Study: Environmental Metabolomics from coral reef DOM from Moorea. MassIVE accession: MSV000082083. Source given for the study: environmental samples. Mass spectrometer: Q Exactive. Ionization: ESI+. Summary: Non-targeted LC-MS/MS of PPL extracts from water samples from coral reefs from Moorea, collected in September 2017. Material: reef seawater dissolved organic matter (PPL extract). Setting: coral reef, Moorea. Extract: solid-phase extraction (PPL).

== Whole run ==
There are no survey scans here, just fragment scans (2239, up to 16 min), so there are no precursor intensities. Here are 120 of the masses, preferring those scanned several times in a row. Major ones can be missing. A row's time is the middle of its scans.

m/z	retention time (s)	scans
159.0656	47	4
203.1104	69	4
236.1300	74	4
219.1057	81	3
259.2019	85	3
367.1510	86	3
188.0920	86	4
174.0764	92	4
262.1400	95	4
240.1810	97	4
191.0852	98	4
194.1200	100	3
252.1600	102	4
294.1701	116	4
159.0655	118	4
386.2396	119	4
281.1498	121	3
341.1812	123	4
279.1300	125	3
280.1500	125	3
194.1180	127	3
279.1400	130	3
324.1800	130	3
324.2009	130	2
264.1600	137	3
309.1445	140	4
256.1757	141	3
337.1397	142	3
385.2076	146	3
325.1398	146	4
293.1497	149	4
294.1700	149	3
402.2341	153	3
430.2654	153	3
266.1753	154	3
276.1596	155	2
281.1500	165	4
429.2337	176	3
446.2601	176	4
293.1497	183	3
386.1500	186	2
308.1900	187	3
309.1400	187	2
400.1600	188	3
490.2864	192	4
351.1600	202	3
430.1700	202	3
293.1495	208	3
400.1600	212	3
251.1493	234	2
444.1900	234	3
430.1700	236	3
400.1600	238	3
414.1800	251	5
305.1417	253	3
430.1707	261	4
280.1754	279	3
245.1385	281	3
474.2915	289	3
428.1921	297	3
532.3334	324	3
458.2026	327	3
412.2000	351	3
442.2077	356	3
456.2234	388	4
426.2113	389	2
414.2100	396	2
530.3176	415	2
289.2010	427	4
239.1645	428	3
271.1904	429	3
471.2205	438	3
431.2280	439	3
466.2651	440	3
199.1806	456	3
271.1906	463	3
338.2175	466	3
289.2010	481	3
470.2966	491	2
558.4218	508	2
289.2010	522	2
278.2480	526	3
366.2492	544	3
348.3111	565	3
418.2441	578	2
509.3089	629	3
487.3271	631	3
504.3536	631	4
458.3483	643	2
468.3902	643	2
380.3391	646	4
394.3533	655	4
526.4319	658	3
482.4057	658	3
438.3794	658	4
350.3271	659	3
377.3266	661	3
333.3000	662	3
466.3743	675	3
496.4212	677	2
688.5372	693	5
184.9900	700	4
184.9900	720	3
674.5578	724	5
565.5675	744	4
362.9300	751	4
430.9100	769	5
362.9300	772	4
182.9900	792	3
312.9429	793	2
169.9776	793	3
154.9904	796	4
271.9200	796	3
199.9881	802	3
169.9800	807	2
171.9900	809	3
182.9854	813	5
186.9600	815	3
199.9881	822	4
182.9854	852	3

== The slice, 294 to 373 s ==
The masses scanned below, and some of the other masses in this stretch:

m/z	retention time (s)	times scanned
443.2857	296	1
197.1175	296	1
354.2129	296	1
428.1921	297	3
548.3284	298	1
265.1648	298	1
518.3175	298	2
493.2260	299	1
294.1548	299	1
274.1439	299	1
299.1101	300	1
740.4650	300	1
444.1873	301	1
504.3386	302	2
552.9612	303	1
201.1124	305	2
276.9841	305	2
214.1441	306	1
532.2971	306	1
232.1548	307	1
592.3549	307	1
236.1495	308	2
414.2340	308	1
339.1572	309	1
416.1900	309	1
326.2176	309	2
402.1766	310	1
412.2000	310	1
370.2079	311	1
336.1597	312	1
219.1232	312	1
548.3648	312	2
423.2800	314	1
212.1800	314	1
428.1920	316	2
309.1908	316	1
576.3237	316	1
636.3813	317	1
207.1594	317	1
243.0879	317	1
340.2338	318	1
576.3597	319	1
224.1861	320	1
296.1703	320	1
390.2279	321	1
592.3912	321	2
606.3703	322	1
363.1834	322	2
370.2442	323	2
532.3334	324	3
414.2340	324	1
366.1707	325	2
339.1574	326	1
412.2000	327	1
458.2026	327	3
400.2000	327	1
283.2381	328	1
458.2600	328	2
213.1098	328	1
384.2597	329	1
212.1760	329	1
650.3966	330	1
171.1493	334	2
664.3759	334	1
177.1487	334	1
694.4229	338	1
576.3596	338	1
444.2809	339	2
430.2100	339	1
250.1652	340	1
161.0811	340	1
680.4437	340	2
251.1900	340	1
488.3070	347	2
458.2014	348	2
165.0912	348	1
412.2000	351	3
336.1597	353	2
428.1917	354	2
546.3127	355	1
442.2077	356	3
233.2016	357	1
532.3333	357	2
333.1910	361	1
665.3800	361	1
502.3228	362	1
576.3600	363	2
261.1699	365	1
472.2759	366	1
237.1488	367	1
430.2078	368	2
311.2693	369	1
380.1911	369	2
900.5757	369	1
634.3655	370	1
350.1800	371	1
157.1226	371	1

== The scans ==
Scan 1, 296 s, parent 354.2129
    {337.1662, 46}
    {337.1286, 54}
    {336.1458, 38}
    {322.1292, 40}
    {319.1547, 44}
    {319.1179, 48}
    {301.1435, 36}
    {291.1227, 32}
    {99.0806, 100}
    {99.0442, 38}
Fragments with one fitting formula: 99.0806 C6H11O+, 99.0442 C5H7O2+.

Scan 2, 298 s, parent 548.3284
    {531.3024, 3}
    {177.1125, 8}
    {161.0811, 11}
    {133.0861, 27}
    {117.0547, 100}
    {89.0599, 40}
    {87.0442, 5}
Likely COC(=O)COCCOCCOCCOCCOCCOCCOCCOCCOCCOCCO (C23H46O13, [M+NH4]+). (p = 0.73). Class: Carboxylic acids and derivatives.
Ranked candidates for C23H46O13 [M+NH4]+: COC(=O)COCCOCCOCCOCCOCCOCCOCCOCCOCCOCCO (0.73) | O=C(O)CCOCCOCCOCCOCCOCCOCCOCCOCCOCCOCCO (0.04) | none of these (0.23)
Peaks: 87.0442: C4H7O2+ | 89.0599: C4H9O2+ | 117.0547: C5H9O3+ | 133.0861: C6H13O3+ | 161.0811: C7H13O4+ | 177.1125: C8H17O4+

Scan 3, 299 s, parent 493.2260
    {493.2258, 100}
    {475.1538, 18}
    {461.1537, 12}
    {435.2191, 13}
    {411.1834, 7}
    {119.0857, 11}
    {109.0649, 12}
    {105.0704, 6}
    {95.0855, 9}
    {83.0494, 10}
Likely formula C20H38O12 ([M+Na]+, ion C20H38NaO12+). This ion alone may not settle the call. (p = 0.77).
Peaks: 83.0494: C5H7O+ | 95.0855: C7H11+ | 105.0704: C8H9+ | 109.0649: C7H9O+ | 119.0857: C9H11+ | 411.1834: C15H32NaO11+ | 493.2258: C20H38NaO12+ precursor

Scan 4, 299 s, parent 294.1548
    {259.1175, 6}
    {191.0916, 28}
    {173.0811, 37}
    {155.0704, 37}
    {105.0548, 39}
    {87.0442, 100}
[M+NH4]+ of C12H20O7; best candidate, uncertain: 3R-[3R-(3R-Hydroxybutyryloxy)-butyryloxy)buteric acid, CC(O)CC(=O)OC(C)CC(=O)OC(C)CC(=O)O. (p = 0.70). Class: Carboxylic acids and derivatives.
Ranked candidates for C12H20O7 [M+NH4]+: 3R-[3R-(3R-Hydroxybutyryloxy)-butyryloxy)buteric acid, CC(O)CC(=O)OC(C)CC(=O)OC(C)CC(=O)O (0.70) | none of these (0.30)
Peaks: 87.0442: C4H7O2+ | 105.0548: C4H9O3+ | 155.0704: C8H11O3+ | 173.0811: C8H13O4+ | 191.0916: C8H15O5+ | 259.1175: C12H19O6+

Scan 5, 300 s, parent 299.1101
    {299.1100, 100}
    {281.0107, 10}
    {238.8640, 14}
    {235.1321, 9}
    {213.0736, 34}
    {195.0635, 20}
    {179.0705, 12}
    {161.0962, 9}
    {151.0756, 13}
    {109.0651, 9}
Appears at about the same time as scan 4, and the two masses fit one molecule, C12H20O7, as [M+NH4]+ there and [M+Na]+ here. The ion is then C12H20NaO7+.
Ranked candidates for C12H20O7 [M+Na]+: 3R-[3R-(3R-Hydroxybutyryloxy)-butyryloxy)buteric acid, CC(O)CC(=O)OC(C)CC(=O)OC(C)CC(=O)O (0.20) | none of these (0.80)
Peaks: 109.0651: C7H9O+ | 151.0756: C9H11O2+ | 161.0962: C11H13O+ | 179.0705: C10H11O3+ | 195.0635: C8H12NaO4+ | 213.0736: C8H14NaO5+ | 299.1100: C12H20NaO7+ precursor

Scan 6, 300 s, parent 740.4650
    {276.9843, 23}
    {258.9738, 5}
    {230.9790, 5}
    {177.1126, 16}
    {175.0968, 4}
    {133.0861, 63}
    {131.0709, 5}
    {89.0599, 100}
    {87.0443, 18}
Likely HO-PEG16-OH, OCCOCCOCCOCCOCCOCCOCCOCCOCCOCCOCCOCCOCCOCCOCCOCCO (C32H66O17, [M+NH4]+). (p = 0.82). Class: Organooxygen compounds.
Ranked candidates for C32H66O17 [M+NH4]+: HO-PEG16-OH, OCCOCCOCCOCCOCCOCCOCCOCCOCCOCCOCCOCCOCCOCCOCCOCCO (0.82) | none of these (0.18)
Peaks: 87.0443: C4H7O2+ | 89.0599: C4H9O2+ | 131.0709: C6H11O3+ | 133.0861: C6H13O3+ | 175.0968: C8H15O4+ | 177.1126: C8H17O4+

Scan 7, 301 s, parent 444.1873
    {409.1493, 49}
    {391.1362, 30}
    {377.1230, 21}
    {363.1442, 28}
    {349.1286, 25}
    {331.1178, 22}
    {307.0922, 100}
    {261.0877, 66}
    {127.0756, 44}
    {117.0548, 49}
Likely formula C20H26O10 ([M+NH4]+, ion C20H30NO10+). (p = 0.95).
Peaks: 117.0548: C5H9O3+ | 127.0756: C7H11O2+ | 331.1178: C18H19O6+ | 349.1286: C18H21O7+ | 363.1442: C19H23O7+ | 377.1230: C19H21O8+ | 409.1493: C20H25O9+

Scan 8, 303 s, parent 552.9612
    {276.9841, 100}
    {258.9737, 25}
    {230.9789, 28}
Likely inorganic or metal-containing ion. (p = 0.80)

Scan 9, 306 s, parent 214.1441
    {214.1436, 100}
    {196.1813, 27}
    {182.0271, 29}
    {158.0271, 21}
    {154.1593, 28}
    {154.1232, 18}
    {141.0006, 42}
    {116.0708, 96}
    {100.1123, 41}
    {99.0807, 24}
Likely formula C11H19NO3 ([M+H]+, ion C11H20NO3+). (p = 0.82). Class: Carboxylic acids and derivatives.
Ranked candidates for C11H19NO3 [M+H]+: 1-hexanoylpyrrolidine-2-carboxylic acid, CCCCCC(=O)N1CCCC1C(=O)O (0.11) | none of these (0.89)
Peaks: 99.0807: C6H11O+ | 100.1123: C6H14N+ | 116.0708: C5H10NO2+ | 154.1232: C9H16NO+ | 214.1436: C11H20NO3+ precursor

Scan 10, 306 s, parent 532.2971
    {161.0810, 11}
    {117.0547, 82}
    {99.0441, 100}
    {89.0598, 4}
[M+NH4]+ of C22H42O13; a weak lead is O=C(O)CCOCCOCCOCCOCCOCCOCCOCCOCCOCCC(=O)O or something close to it. (p = 0.51). Class: Carboxylic acids and derivatives.
Ranked candidates for C22H42O13 [M+NH4]+: O=C(O)CCOCCOCCOCCOCCOCCOCCOCCOCCOCCC(=O)O (0.38) | O=C(CCOCCC(=O)OCCOCCOCCOCCO)OCCOCCOCCOCCO (in silico) (0.05) | none of these (0.57)
Peaks: 99.0441: C5H7O2+ | 117.0547: C5H9O3+ | 161.0810: C7H13O4+

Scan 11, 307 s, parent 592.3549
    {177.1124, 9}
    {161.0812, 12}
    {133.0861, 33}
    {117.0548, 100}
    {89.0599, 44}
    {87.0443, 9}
Likely COC(=O)COCCOCCOCCOCCOCCOCCOCCOCCOCCOCCOCCO (C25H50O14, [M+NH4]+). (p = 0.74). Class: Carboxylic acids and derivatives.
Ranked candidates for C25H50O14 [M+NH4]+: COC(=O)COCCOCCOCCOCCOCCOCCOCCOCCOCCOCCOCCO (0.74) | none of these (0.26)
Peaks: 87.0443: C4H7O2+ | 89.0599: C4H9O2+ | 117.0548: C5H9O3+ | 133.0861: C6H13O3+ | 161.0812: C7H13O4+ | 177.1124: C8H17O4+

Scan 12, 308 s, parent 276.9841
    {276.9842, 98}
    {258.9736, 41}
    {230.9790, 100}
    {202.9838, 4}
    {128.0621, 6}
Likely inorganic or metal-containing ion. (p = 0.80)

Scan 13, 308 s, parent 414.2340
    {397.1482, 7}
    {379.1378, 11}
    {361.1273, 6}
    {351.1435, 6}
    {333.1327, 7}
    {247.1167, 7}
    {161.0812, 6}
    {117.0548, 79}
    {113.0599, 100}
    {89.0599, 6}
Ion formula probably C17H36NO10+. (p = 0.52).
Peaks: 89.0599: C4H9O2+ | 113.0599: C6H9O2+ | 117.0548: C5H9O3+ | 161.0812: C7H13O4+

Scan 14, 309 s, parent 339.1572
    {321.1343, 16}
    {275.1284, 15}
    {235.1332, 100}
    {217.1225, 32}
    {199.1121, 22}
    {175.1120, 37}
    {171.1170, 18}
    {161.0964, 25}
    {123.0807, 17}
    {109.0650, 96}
Ion formula probably C19H24NaO4+. This ion alone may not settle the call. (p = 0.83).
Peaks: 109.0650: C7H9O+ | 123.0807: C8H11O+ | 161.0964: C11H13O+ | 171.1170: C13H15+ | 175.1120: C12H15O+ | 199.1121: C14H15O+ | 217.1225: C14H17O2+ | 235.1332: C14H19O3+ | 275.1284: C16H19O4+

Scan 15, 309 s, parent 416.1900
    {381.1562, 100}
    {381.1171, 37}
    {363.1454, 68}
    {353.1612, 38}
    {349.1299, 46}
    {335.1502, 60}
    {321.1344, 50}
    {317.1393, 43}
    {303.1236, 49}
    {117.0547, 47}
Likely formula C19H26O9 ([M+NH4]+, ion C19H30NO9+). (p = 0.97).
Peaks: 117.0547: C5H9O3+ | 303.1236: C17H19O5+ | 317.1393: C18H21O5+ | 321.1344: C17H21O6+ | 335.1502: C18H23O6+ | 363.1454: C19H23O7+

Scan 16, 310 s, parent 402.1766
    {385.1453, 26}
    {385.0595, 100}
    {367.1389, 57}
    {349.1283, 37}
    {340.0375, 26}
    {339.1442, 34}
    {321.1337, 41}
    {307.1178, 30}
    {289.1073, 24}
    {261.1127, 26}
Likely formula C18H24O9 ([M+NH4]+, ion C18H28NO9+). (p = 0.96).
Peaks: 261.1127: C15H17O4+ | 289.1073: C16H17O5+ | 307.1178: C16H19O6+ | 321.1337: C17H21O6+ | 339.1442: C17H23O7+ | 349.1283: C18H21O7+ | 367.1389: C18H23O8+

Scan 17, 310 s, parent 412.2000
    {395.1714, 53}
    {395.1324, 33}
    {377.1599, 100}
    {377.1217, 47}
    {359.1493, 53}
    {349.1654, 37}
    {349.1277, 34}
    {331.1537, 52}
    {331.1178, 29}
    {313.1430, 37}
Unassigned.

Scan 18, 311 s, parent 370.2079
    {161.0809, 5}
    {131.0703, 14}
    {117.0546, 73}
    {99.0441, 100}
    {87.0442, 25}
[M+NH4]+ of C15H28O9; a weak lead is COC(=O)CCOCCOCCOCCOCCOCCC(=O)O or something close to it. (p = 0.51). Class: Carboxylic acids and derivatives.
Ranked candidates for C15H28O9 [M+NH4]+: COC(=O)CCOCCOCCOCCOCCOCCC(=O)O (0.36) | COC(=O)CCOCCOCCOCCOCCOCC(=O)OC (0.16) | none of these (0.48)
Peaks: 87.0442: C4H7O2+ | 99.0441: C5H7O2+ | 117.0546: C5H9O3+ | 131.0703: C6H11O3+ | 161.0809: C7H13O4+

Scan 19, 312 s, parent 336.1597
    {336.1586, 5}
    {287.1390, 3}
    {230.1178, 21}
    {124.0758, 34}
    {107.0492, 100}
[M+H]+ of C21H21NO3; a weak lead is 2-[[bis[(2-hydroxyphenyl)methyl]amino]methyl]phenol, Oc1ccccc1CN(Cc1ccccc1O)Cc1ccccc1O or something close to it. (p = 0.51).
Ranked candidates for C21H21NO3 [M+H]+: 2-[[bis[(2-hydroxyphenyl)methyl]amino]methyl]phenol, Oc1ccccc1CN(Cc1ccccc1O)Cc1ccccc1O (0.29) | none of these (0.71)
Peaks: 107.0492: C7H7O+ | 124.0758: C7H10NO+ | 230.1178: C14H16NO2+ | 336.1586: C21H22NO3+ precursor

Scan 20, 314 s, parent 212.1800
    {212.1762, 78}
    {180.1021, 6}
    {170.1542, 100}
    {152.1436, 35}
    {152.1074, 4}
No annotation.

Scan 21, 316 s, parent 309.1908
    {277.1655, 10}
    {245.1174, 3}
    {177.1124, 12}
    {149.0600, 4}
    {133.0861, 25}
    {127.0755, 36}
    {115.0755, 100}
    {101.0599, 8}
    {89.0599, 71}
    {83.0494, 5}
Ion formula probably C14H29O7+. This ion alone may not settle the call. (p = 0.88).
Peaks: 83.0494: C5H7O+ | 89.0599: C4H9O2+ | 101.0599: C5H9O2+ | 115.0755: C6H11O2+ | 127.0755: C7H11O2+ | 133.0861: C6H13O3+ | 177.1124: C8H17O4+ | 277.1655: C13H25O6+

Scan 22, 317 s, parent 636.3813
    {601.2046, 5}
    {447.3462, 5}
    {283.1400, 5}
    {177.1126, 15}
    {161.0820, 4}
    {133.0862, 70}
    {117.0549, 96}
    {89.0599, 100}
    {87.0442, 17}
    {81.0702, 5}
Likely COC(=O)COCCOCCOCCOCCOCCOCCOCCOCCOCCOCCOCCOCCO (C27H54O15, [M+NH4]+). (p = 0.71). Class: Carboxylic acids and derivatives.
Ranked candidates for C27H54O15 [M+NH4]+: COC(=O)COCCOCCOCCOCCOCCOCCOCCOCCOCCOCCOCCOCCO (0.71) | O=C(O)CCOCCOCCOCCOCCOCCOCCOCCOCCOCCOCCOCCOCCO (0.06) | none of these (0.23)
Peaks: 81.0702: C6H9+ | 87.0442: C4H7O2+ | 89.0599: C4H9O2+ | 117.0549: C5H9O3+ | 133.0862: C6H13O3+ | 161.0820: C7H13O4+ | 177.1126: C8H17O4+ | 283.1400: C11H23O8+

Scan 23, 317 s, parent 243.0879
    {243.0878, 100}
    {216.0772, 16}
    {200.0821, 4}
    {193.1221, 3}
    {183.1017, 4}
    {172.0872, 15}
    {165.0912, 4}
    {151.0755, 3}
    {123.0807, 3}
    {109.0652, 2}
Likely lumichrome, Cc1cc2nc3[nH]c(=O)[nH]c(=O)c3nc2cc1C or a close isomer (C12H10N4O2, [M+H]+).

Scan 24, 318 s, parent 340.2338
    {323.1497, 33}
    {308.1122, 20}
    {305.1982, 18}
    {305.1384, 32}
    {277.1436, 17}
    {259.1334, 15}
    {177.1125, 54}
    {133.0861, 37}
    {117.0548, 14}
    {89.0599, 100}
Likely formula C15H30O7 ([M+NH4]+, ion C15H34NO7+). A better scan would help confirm this. (p = 0.92).
Peaks: 89.0599: C4H9O2+ | 117.0548: C5H9O3+ | 133.0861: C6H13O3+ | 177.1125: C8H17O4+

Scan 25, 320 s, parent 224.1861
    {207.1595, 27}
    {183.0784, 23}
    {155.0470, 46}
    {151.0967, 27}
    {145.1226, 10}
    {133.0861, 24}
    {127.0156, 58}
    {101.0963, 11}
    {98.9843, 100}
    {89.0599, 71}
Ion formula C10H26NO4+; adduct and structure open. Much of the strong signal is not assigned to this ion.

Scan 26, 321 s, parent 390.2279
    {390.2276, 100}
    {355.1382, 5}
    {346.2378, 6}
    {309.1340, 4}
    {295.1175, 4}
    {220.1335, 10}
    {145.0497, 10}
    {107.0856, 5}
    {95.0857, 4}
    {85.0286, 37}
Ion formula probably C22H32NO5+. A better scan would help confirm this. (p = 0.74).
Peaks: 85.0286: C4H5O2+ | 95.0857: C7H11+ | 107.0856: C8H11+ | 145.0497: C6H9O4+ | 220.1335: C13H18NO2+ | 346.2378: C21H32NO3+ | 390.2276: C22H32NO5+ precursor

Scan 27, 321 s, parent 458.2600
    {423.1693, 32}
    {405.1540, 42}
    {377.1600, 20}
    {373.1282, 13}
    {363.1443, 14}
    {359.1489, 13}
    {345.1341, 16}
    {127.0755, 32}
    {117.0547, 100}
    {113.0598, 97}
Likely formula C19H36O11 ([M+NH4]+, ion C19H40NO11+). (p = 0.94).
Peaks: 113.0598: C6H9O2+ | 117.0547: C5H9O3+ | 127.0755: C7H11O2+

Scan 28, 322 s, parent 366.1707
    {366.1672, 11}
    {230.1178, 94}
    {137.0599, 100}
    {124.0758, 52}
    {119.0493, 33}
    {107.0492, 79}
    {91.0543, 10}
Ion formula C22H24NO4+; adduct and structure open. (p = 0.98).
Peaks: 91.0543: C7H7+ | 107.0492: C7H7O+ | 119.0493: C8H7O+ | 124.0758: C7H10NO+ | 137.0599: C8H9O2+ | 230.1178: C14H16NO2+ | 366.1672: C22H24NO4+ precursor

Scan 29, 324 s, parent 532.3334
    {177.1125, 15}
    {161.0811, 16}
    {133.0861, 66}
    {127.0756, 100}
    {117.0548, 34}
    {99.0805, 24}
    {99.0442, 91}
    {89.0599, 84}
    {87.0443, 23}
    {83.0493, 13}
Likely formula C23H46O12 ([M+NH4]+, ion C23H50NO12+). (p = 0.94).
Peaks: 83.0493: C5H7O+ | 87.0443: C4H7O2+ | 89.0599: C4H9O2+ | 99.0442: C5H7O2+ | 99.0805: C6H11O+ | 117.0548: C5H9O3+ | 127.0756: C7H11O2+ | 133.0861: C6H13O3+ | 161.0811: C7H13O4+ | 177.1125: C8H17O4+

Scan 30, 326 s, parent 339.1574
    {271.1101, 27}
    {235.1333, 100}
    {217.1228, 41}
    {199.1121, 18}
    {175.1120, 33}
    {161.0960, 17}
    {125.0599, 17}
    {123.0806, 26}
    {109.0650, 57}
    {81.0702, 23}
Ion formula C19H24NaO4+; adduct and structure open. This ion alone may not settle the call. (p = 0.91).
Peaks: 81.0702: C6H9+ | 109.0650: C7H9O+ | 123.0806: C8H11O+ | 125.0599: C7H9O2+ | 161.0960: C11H13O+ | 175.1120: C12H15O+ | 199.1121: C14H15O+ | 217.1228: C14H17O2+ | 235.1333: C14H19O3+

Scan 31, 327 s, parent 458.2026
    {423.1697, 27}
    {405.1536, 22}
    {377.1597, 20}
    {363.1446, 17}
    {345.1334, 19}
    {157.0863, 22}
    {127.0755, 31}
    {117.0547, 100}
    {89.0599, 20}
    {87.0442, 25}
Likely formula C21H28O10 ([M+NH4]+, ion C21H32NO10+). (p = 0.97).
Peaks: 87.0442: C4H7O2+ | 89.0599: C4H9O2+ | 117.0547: C5H9O3+ | 127.0755: C7H11O2+ | 157.0863: C8H13O3+ | 345.1334: C19H21O6+ | 363.1446: C19H23O7+ | 377.1597: C20H25O7+

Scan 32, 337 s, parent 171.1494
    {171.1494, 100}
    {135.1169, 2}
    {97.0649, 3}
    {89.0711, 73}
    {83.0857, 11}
Likely formula C9H18N2O ([M+H]+, ion C9H19N2O+). (p = 0.89).
Ranked candidates for C9H18N2O [M+H]+: 3-Cyclohexyl-1,1-dimethylurea, CN(C)C(=O)NC1CCCCC1 (0.14) | 1-Cyclohexyl-3-ethylurea, CCNC(=O)NC1CCCCC1 (0.05) | none of these (0.81)
Peaks: 83.0857: C6H11+ | 89.0711: C3H9N2O+ | 97.0649: C6H9O+ | 171.1494: C9H19N2O+ precursor

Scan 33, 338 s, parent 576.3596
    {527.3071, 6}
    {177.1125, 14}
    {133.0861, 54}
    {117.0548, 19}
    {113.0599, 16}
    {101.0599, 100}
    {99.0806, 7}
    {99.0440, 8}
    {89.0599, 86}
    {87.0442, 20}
Likely formula C25H50O13 ([M+NH4]+, ion C25H54NO13+). (p = 0.96).
Ranked candidates for C25H50O13 [M+NH4]+: COC(=O)CCCOCCOCCOCCOCCOCCOCCOCCOCCOCCOCCO (in silico) (0.07) | CCOC(=O)CCOCCOCCOCCOCCOCCOCCOCCOCCOCCOCCO (0.05) | COCCOCCOCCOCCOCCOCCOCCOCCOCCOCCOCCC(=O)OC (0.03) | none of these (0.85)
Peaks: 87.0442: C4H7O2+ | 89.0599: C4H9O2+ | 99.0440: C5H7O2+ | 99.0806: C6H11O+ | 101.0599: C5H9O2+ | 113.0599: C6H9O2+ | 117.0548: C5H9O3+ | 133.0861: C6H13O3+ | 177.1125: C8H17O4+ | 527.3071: C24H47O12+

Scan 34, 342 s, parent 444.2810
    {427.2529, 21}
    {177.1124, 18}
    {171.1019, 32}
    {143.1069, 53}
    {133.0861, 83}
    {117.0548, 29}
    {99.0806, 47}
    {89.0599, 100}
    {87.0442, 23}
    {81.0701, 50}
Likely formula C19H38O10 ([M+NH4]+, ion C19H42NO10+). (p = 0.97).
Peaks: 81.0701: C6H9+ | 87.0442: C4H7O2+ | 89.0599: C4H9O2+ | 99.0806: C6H11O+ | 117.0548: C5H9O3+ | 133.0861: C6H13O3+ | 143.1069: C8H15O2+ | 171.1019: C9H15O3+ | 177.1124: C8H17O4+

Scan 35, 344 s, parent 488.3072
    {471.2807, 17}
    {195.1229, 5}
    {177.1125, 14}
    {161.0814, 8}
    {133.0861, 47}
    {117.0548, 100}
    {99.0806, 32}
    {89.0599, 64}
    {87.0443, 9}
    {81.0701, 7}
Likely formula C21H42O11 ([M+NH4]+, ion C21H46NO11+). (p = 0.99).
Peaks: 81.0701: C6H9+ | 87.0443: C4H7O2+ | 89.0599: C4H9O2+ | 99.0806: C6H11O+ | 117.0548: C5H9O3+ | 133.0861: C6H13O3+ | 161.0814: C7H13O4+ | 177.1125: C8H17O4+ | 195.1229: C8H19O5+ | 471.2807: C21H43O11+

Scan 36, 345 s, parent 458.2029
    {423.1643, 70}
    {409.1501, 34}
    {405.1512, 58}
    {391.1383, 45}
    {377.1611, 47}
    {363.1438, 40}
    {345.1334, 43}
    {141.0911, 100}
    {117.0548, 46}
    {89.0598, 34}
Likely formula C21H28O10 ([M+NH4]+, ion C21H32NO10+). (p = 0.96).
Peaks: 89.0598: C4H9O2+ | 117.0548: C5H9O3+ | 141.0911: C8H13O2+ | 345.1334: C19H21O6+ | 363.1438: C19H23O7+ | 377.1611: C20H25O7+ | 391.1383: C20H23O8+ | 409.1501: C20H25O9+ | 423.1643: C21H27O9+

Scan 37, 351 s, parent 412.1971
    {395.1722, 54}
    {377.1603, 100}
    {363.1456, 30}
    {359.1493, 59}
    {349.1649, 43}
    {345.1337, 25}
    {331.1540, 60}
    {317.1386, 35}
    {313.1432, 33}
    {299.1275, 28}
Likely formula C20H26O8 ([M+NH4]+, ion C20H30NO8+). (p = 0.96).
Peaks: 299.1275: C18H19O4+ | 313.1432: C19H21O4+ | 317.1386: C18H21O5+ | 331.1540: C19H23O5+ | 345.1337: C19H21O6+ | 349.1649: C19H25O6+ | 359.1493: C20H23O6+ | 377.1603: C20H25O7+

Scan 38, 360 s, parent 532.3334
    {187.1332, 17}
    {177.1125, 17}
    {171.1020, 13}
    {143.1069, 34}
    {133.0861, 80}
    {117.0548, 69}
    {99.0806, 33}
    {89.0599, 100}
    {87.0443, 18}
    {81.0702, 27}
Likely formula C23H46O12 ([M+NH4]+, ion C23H50NO12+). (p = 0.99).
Peaks: 81.0702: C6H9+ | 87.0443: C4H7O2+ | 89.0599: C4H9O2+ | 99.0806: C6H11O+ | 117.0548: C5H9O3+ | 133.0861: C6H13O3+ | 143.1069: C8H15O2+ | 171.1020: C9H15O3+ | 177.1125: C8H17O4+ | 187.1332: C10H19O3+

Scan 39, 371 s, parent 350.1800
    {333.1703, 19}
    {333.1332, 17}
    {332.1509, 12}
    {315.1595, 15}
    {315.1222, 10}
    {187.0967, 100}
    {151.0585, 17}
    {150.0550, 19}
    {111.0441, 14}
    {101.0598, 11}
Fragments with one fitting formula: 111.0441 C6H7O2+, 101.0598 C5H9O2+.

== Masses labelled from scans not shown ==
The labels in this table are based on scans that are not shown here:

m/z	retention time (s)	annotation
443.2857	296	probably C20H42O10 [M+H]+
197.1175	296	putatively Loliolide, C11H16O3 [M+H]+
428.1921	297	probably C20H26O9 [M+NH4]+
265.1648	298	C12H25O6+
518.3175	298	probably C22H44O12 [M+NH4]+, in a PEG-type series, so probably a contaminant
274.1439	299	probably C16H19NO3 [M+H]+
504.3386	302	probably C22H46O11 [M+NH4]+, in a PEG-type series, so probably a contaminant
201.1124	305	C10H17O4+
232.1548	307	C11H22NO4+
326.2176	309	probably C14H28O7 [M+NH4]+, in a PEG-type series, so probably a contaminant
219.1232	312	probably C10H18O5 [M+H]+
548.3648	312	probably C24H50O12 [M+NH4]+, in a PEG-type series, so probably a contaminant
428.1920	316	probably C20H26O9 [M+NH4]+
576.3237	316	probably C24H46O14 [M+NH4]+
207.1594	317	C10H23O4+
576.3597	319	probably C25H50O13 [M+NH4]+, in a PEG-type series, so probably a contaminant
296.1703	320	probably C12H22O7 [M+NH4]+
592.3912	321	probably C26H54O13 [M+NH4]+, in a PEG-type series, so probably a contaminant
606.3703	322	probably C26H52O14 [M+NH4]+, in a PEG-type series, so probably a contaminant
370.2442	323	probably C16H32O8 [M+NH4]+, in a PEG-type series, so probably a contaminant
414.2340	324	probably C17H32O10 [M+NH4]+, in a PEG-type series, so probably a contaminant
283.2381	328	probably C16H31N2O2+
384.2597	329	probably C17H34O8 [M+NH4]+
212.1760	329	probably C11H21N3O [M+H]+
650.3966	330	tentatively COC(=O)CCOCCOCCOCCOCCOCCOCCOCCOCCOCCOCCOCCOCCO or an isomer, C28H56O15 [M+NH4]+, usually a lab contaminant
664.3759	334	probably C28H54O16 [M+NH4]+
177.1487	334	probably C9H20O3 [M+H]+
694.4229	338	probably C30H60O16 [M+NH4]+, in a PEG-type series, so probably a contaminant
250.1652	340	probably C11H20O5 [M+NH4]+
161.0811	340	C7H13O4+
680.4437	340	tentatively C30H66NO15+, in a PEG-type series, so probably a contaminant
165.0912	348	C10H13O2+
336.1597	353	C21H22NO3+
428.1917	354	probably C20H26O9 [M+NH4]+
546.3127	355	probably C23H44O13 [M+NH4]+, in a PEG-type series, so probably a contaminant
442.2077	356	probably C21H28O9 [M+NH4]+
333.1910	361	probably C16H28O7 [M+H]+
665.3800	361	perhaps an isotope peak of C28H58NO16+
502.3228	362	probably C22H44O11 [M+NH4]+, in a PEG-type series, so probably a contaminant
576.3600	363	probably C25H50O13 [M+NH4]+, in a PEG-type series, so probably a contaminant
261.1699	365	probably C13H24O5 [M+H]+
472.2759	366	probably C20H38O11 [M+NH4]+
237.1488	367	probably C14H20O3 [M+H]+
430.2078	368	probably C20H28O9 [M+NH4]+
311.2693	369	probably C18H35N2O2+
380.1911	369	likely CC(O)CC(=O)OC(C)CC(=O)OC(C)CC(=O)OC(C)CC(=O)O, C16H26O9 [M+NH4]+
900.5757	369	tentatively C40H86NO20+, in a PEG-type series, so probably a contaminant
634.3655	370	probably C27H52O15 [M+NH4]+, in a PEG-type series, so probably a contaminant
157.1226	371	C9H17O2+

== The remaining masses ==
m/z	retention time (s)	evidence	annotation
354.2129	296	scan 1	not assigned
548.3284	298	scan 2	likely COC(=O)COCCOCCOCCOCCOCCOCCOCCOCCOCCOCCO, C23H46O13 [M+NH4]+, usually a lab contaminant
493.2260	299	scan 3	probably C20H38O12 [M+Na]+
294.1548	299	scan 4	tentatively 3R-[3R-(3R-Hydroxybutyryloxy)-butyryloxy)buteric acid, C12H20O7 [M+NH4]+
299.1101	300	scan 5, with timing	probably [M+Na]+ of the molecule that gives 294.1548 (C12H20O7)
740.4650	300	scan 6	likely HO-PEG16-OH, C32H66O17 [M+NH4]+, usually a lab contaminant
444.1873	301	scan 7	probably C20H26O10 [M+NH4]+
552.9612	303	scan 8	probably an inorganic or metal-containing ion
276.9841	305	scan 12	probably an inorganic or metal-containing ion
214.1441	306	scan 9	probably C11H19NO3 [M+H]+
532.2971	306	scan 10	tentatively O=C(O)CCOCCOCCOCCOCCOCCOCCOCCOCCOCCC(=O)O or an isomer, C22H42O13 [M+NH4]+, usually a lab contaminant
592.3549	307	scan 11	likely COC(=O)COCCOCCOCCOCCOCCOCCOCCOCCOCCOCCOCCO, C25H50O14 [M+NH4]+, usually a lab contaminant
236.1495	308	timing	probably [M+NH4]+ of the molecule that gives 219.1232 (C10H18O5)
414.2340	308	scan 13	tentatively C17H36NO10+, in a PEG-type series, so probably a contaminant
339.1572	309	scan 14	tentatively C19H24NaO4+
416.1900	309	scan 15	probably C19H26O9 [M+NH4]+
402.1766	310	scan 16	probably C18H24O9 [M+NH4]+
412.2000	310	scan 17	not assigned
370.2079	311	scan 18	tentatively COC(=O)CCOCCOCCOCCOCCOCCC(=O)O or an isomer, C15H28O9 [M+NH4]+, usually a lab contaminant
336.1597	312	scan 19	tentatively 2-[[bis[(2-hydroxyphenyl)methyl]amino]methyl]phenol or an isomer, C21H21NO3 [M+H]+
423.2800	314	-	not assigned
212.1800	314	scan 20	not assigned
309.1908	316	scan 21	tentatively C14H29O7+
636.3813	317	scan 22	likely COC(=O)COCCOCCOCCOCCOCCOCCOCCOCCOCCOCCOCCOCCO, C27H54O15 [M+NH4]+, usually a lab contaminant
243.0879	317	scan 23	likely lumichrome or an isomer, C12H10N4O2 [M+H]+
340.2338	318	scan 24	probably C15H30O7 [M+NH4]+
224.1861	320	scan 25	probably C10H26NO4+ (the spectrum may be mixed)
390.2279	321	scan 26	tentatively C22H32NO5+
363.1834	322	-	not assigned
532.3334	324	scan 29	probably C23H46O12 [M+NH4]+, in a PEG-type series, so probably a contaminant
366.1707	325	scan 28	C22H24NO4+
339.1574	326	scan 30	probably C19H24NaO4+
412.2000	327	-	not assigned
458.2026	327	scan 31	probably C21H28O10 [M+NH4]+
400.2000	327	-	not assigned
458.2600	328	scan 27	probably C19H36O11 [M+NH4]+, in a PEG-type series, so probably a contaminant
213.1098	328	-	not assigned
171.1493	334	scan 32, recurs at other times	probably C9H18N2O [M+H]+ (perhaps background, or a peak's tail)
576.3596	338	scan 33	probably C25H50O13 [M+NH4]+, in a PEG-type series, so probably a contaminant
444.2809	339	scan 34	probably C19H38O10 [M+NH4]+, in a PEG-type series, so probably a contaminant
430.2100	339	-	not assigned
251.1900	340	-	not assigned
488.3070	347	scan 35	probably C21H42O11 [M+NH4]+, in a PEG-type series, so probably a contaminant
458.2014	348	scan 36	probably C21H28O10 [M+NH4]+
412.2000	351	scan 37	probably C20H26O8 [M+NH4]+
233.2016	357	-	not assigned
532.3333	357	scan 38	probably C23H46O12 [M+NH4]+, in a PEG-type series, so probably a contaminant
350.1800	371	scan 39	not assigned

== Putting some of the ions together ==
- At 299 s, 2 masses probably come from one molecule, tentatively 3R-[3R-(3R-Hydroxybutyryloxy)-butyryloxy)buteric acid (C12H20O7): 294.1548 [M+NH4]+ and 299.1101 [M+Na]+.
- At 312 s, 2 masses probably come from one molecule, C10H18O5: 219.1232 [M+H]+ and 236.1495 [M+NH4]+.